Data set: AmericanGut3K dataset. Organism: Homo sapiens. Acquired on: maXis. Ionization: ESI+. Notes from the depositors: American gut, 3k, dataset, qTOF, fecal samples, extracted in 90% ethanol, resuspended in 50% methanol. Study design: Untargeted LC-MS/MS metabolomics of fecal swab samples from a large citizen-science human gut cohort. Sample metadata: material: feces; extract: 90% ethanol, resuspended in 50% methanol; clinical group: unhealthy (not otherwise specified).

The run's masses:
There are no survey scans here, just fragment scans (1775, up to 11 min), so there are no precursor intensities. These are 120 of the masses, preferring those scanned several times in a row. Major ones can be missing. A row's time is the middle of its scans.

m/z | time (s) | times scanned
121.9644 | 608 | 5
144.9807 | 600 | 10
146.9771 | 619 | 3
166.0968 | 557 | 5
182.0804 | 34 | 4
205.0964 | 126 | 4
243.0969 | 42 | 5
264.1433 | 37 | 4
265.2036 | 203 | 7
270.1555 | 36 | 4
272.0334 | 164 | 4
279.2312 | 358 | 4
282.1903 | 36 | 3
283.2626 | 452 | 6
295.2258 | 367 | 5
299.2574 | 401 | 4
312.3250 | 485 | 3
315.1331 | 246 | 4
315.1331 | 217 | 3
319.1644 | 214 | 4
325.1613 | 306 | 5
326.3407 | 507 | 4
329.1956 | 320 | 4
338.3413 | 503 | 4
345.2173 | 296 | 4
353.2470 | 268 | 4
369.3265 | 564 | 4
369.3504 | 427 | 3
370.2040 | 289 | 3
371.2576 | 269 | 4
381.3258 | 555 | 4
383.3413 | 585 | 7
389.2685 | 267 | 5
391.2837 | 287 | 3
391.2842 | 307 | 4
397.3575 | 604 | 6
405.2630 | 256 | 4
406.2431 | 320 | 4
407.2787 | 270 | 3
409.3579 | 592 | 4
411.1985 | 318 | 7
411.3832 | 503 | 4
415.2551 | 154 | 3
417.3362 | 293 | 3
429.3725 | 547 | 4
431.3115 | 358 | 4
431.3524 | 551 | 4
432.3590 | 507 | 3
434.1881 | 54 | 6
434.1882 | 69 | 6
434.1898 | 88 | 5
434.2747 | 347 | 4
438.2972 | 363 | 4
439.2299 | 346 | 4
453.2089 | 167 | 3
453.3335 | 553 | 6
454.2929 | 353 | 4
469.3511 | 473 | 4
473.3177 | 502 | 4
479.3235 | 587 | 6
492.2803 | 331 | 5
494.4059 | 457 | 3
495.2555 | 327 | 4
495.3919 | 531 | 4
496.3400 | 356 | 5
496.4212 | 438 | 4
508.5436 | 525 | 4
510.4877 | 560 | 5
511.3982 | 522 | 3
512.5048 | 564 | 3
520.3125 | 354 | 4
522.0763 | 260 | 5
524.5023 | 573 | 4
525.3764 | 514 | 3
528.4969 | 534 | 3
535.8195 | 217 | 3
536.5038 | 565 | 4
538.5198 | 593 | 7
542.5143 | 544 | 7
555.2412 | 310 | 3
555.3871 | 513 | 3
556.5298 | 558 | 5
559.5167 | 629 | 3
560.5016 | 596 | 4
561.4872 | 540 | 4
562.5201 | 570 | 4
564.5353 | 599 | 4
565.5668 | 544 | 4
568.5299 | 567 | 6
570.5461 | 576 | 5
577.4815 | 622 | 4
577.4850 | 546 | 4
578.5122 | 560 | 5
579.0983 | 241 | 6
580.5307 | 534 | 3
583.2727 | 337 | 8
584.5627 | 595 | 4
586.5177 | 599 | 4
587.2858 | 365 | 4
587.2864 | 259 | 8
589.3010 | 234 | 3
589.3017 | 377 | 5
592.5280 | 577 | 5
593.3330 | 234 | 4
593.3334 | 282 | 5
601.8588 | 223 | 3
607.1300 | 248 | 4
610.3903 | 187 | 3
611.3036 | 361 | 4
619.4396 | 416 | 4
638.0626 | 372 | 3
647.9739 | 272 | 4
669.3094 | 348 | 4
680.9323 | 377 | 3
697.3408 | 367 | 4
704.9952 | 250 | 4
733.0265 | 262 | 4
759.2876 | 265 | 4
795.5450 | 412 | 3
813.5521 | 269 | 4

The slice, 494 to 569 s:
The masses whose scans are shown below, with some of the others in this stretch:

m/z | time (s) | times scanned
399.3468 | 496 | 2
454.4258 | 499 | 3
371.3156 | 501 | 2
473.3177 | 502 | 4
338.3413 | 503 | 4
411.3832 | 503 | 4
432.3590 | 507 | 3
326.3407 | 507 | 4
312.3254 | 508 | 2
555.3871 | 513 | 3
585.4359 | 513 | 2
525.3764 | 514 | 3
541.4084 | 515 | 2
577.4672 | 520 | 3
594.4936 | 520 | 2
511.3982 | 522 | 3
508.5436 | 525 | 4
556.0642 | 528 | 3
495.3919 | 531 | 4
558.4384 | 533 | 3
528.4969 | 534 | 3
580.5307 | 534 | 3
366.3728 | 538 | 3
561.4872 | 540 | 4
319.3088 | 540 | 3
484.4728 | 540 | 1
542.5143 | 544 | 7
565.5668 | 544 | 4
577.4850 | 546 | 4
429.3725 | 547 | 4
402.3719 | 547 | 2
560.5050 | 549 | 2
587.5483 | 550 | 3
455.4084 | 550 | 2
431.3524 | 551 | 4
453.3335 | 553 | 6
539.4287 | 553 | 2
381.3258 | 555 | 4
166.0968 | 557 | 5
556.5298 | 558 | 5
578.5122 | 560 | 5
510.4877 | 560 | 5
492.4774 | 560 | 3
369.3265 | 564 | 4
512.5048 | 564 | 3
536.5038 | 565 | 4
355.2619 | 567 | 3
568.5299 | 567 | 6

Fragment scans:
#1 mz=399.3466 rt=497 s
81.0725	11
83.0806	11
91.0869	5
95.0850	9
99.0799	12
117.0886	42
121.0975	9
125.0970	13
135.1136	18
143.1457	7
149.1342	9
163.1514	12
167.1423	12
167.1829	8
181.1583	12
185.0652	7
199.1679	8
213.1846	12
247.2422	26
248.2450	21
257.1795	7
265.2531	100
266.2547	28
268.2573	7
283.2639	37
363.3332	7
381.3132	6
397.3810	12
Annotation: Best ion formula, uncertain: C24H47O4+. This scan alone may not settle the call.

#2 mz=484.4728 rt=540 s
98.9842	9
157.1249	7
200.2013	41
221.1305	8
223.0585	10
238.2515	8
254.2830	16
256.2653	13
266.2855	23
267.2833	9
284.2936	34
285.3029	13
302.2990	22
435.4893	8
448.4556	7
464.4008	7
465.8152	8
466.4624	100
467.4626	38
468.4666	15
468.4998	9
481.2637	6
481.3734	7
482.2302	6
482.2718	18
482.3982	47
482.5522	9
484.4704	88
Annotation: Tentatively the lipid Cer 30:0;O2 (C30H61NO3, [M+H]+). This scan alone may not settle the call. (p = 0.69)

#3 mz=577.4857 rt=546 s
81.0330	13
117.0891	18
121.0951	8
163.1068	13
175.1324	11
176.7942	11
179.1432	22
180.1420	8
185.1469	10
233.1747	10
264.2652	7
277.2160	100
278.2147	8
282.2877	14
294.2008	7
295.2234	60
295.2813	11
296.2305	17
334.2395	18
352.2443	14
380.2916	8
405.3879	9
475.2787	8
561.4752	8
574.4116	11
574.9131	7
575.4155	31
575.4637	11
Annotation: Best ion formula, uncertain: C36H65O5+. This scan alone may not settle the call. Some main peaks are unassigned, so the spectrum may be mixed.

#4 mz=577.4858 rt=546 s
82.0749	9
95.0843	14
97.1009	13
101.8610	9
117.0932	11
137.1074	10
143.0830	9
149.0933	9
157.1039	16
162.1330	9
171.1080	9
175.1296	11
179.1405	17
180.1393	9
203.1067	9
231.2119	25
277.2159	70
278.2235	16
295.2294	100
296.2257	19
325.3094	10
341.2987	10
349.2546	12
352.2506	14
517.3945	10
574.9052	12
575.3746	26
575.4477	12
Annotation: Ion formula C36H65O5+; adduct and structure open. This scan alone may not settle the call.

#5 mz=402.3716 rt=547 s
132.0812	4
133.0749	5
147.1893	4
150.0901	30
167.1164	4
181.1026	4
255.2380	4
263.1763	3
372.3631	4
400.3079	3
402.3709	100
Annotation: Fragments: 150.0901 C9H12NO+, 132.0812 C9H10N+. Best ion formula, uncertain: C27H48NO+. (p = 0.68).
Structure candidates for C27H47NO [M+H]+, most likely first: N-ethyl-N-octadecylbenzamide, CCCCCCCCCCCCCCCCCCN(CC)C(=O)c1ccccc1 0.15; N-octadecyl-3-phenylpropanamide, CCCCCCCCCCCCCCCCCCNC(=O)CCc1ccccc1 0.06; none of these 0.79

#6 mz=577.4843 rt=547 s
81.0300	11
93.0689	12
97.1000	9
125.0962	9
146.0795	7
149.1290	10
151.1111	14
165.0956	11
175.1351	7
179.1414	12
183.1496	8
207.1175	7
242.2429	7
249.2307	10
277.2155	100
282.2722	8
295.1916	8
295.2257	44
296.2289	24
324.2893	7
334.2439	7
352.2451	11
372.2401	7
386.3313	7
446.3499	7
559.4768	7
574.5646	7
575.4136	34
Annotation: Best ion formula, uncertain: C36H65O5+. (p = 0.86)

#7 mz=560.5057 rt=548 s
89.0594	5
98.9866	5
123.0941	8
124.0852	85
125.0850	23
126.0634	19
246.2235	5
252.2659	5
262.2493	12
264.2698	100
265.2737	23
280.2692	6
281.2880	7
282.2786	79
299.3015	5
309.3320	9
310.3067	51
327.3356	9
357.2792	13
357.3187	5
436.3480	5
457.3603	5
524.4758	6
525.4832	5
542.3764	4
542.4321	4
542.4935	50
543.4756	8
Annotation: Tentatively the lipid Cer 36:4;O2 (C36H65NO3, [M+H]+). This scan alone may not settle the call. (p = 0.67)

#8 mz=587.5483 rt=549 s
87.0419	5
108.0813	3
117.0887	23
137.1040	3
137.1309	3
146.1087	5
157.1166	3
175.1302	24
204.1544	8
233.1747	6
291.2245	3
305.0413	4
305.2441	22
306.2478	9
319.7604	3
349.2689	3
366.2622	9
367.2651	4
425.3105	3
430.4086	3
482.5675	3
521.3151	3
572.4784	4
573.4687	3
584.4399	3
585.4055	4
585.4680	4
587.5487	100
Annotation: Best ion formula, uncertain: C36H72N2NaO2+. Another ion of the same compound would help confirm this.

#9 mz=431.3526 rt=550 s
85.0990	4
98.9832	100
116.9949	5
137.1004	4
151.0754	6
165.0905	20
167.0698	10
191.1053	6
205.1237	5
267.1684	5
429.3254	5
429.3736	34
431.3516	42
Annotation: Best ion formula, uncertain: C28H47O3+. This scan alone may not settle the call. Some main peaks are unassigned, so the spectrum may be mixed.

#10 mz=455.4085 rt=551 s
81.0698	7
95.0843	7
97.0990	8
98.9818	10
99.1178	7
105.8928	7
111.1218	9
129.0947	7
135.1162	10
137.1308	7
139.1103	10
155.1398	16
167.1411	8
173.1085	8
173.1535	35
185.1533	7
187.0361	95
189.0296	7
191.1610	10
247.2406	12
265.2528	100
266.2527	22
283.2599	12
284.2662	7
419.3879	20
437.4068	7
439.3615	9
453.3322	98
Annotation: Likely formula C28H54O4 ([M+H]+, ion C28H55O4+). Some main peaks are unassigned, so the spectrum may be mixed.

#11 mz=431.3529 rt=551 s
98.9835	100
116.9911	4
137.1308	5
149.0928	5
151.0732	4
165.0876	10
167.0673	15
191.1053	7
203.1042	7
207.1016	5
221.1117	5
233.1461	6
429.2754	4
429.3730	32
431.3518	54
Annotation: Best ion formula, uncertain: C28H47O3+. This scan alone may not settle the call. Some main peaks are unassigned, so the spectrum may be mixed.

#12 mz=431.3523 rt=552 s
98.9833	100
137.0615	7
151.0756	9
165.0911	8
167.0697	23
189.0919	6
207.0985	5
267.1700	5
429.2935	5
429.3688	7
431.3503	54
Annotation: Best ion formula, uncertain: C28H47O3+. This scan alone may not settle the call. Some main peaks are unassigned, so the spectrum may be mixed.

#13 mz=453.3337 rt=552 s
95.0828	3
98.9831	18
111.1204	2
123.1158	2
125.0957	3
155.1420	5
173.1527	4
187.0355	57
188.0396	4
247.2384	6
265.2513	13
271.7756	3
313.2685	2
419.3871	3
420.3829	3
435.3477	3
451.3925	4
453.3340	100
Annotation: Best ion formula, uncertain: C30H45O3+. This scan alone may not settle the call.

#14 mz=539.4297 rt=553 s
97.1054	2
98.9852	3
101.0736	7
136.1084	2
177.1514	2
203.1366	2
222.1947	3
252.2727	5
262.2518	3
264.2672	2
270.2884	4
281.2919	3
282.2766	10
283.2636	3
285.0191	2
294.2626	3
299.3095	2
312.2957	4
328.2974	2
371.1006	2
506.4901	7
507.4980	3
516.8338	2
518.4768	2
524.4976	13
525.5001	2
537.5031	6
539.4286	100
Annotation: Best ion formula, uncertain: C30H60NaO6+. Another ion of the same compound would help confirm this.

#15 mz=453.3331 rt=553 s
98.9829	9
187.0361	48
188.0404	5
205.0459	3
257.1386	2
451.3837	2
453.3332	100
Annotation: Best ion formula, uncertain: C30H45O3+. This scan alone may not settle the call.

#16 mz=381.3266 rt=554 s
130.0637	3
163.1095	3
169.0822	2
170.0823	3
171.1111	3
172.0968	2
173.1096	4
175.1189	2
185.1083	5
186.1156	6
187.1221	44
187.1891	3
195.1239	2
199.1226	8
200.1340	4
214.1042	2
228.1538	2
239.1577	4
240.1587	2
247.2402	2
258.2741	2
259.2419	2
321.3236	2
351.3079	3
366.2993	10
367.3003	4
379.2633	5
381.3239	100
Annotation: Ranked ion formulas (unconfirmed): C26H41N2+, score 0.22.

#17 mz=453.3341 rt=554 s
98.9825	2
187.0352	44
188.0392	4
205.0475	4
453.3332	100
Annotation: Ion formula C30H45O3+; adduct and structure open. This scan alone may not settle the call.

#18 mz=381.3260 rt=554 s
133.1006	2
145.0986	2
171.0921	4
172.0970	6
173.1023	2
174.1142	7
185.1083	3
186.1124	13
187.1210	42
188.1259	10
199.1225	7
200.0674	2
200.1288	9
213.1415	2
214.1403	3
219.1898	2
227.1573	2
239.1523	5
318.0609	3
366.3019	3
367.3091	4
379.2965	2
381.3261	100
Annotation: By mass alone: 172.0970 C8H14NO3+, 133.1006 C10H13+.

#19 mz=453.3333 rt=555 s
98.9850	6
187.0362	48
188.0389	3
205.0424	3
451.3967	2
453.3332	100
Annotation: Best ion formula, uncertain: C30H45O3+. This scan alone may not settle the call.

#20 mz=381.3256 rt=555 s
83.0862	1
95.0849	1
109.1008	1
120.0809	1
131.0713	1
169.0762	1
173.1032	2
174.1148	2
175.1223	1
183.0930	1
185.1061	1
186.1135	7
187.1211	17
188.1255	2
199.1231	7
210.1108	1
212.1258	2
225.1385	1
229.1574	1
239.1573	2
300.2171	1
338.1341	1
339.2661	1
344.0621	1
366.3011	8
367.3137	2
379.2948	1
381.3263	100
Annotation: By mass alone: 120.0809 C8H10N+, 109.1008 C8H13+, 95.0849 C7H11+, 83.0862 C6H11+.

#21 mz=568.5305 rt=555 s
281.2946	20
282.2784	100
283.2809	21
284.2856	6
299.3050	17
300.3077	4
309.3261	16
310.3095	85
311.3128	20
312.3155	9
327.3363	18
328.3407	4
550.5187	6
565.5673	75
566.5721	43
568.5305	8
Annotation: Fragment formulas: 310.3095 C20H40NO+, 282.2784 C18H36NO+. Likely formula C35H69NO4 ([M+H]+, ion C35H70NO4+).

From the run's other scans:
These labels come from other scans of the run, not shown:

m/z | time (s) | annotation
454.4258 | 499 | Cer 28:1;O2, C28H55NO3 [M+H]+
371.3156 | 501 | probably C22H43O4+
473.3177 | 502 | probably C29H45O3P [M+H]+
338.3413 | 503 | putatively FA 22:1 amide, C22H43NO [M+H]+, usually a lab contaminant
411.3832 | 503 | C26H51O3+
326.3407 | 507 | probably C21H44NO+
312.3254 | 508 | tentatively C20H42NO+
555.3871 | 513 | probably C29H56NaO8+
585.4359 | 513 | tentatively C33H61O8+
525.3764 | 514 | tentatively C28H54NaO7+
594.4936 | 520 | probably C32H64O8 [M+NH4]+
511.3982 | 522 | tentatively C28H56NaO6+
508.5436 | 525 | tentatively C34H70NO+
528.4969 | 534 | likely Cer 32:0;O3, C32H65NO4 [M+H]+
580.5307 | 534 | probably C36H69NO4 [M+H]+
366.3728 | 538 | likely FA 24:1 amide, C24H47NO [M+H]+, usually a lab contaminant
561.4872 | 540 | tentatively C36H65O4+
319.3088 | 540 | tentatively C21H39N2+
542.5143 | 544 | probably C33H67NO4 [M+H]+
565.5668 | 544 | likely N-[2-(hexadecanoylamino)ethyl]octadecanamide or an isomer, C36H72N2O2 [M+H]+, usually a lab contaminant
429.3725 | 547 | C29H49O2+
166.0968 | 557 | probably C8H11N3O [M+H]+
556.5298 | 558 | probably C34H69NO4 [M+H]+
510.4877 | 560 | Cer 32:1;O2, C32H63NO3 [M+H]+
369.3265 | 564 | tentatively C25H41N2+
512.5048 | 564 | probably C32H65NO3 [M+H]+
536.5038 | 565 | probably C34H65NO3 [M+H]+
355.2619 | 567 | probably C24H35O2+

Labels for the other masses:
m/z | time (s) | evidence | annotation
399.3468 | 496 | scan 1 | tentatively C24H47O4+
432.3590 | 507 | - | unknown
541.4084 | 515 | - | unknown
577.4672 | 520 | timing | probably [M+H]+ of the molecule that gives 594.4936 (C32H64O8)
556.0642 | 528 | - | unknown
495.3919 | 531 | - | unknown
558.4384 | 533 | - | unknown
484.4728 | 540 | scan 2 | tentatively Cer 30:0;O2, C30H61NO3 [M+H]+
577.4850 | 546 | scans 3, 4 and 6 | tentatively C36H65O5+ (the spectrum may be mixed)
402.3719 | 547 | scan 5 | tentatively C27H48NO+
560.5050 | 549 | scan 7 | tentatively Cer 36:4;O2, C36H65NO3 [M+H]+
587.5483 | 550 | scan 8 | tentatively C36H72N2NaO2+
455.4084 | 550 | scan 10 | probably C28H54O4 [M+H]+ (the spectrum may be mixed)
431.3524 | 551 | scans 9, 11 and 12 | tentatively C28H47O3+ (the spectrum may be mixed)
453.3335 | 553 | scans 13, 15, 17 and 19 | tentatively C30H45O3+
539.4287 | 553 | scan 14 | tentatively C30H60NaO6+
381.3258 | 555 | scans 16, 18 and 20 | unknown
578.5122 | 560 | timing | probably [M+Na]+ of the molecule that gives 556.5298 (C34H69NO4)
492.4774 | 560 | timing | probably [M+H-H2O]+ of the molecule that gives 510.4877 (Cer 32:1;O2)
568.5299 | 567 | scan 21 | probably C35H69NO4 [M+H]+

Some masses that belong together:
- At 520 s, 2 masses probably come from one molecule, C32H64O8: 594.4936 [M+NH4]+ and 577.4672 [M+H]+.
- At 558 s, 2 masses probably come from one molecule, C34H69NO4: 556.5298 [M+H]+ and 578.5122 [M+Na]+.
- At 560 s, 2 masses probably come from one molecule, Cer 32:1;O2 (C32H63NO3): 510.4877 [M+H]+ and 492.4774 [M+H-H2O]+.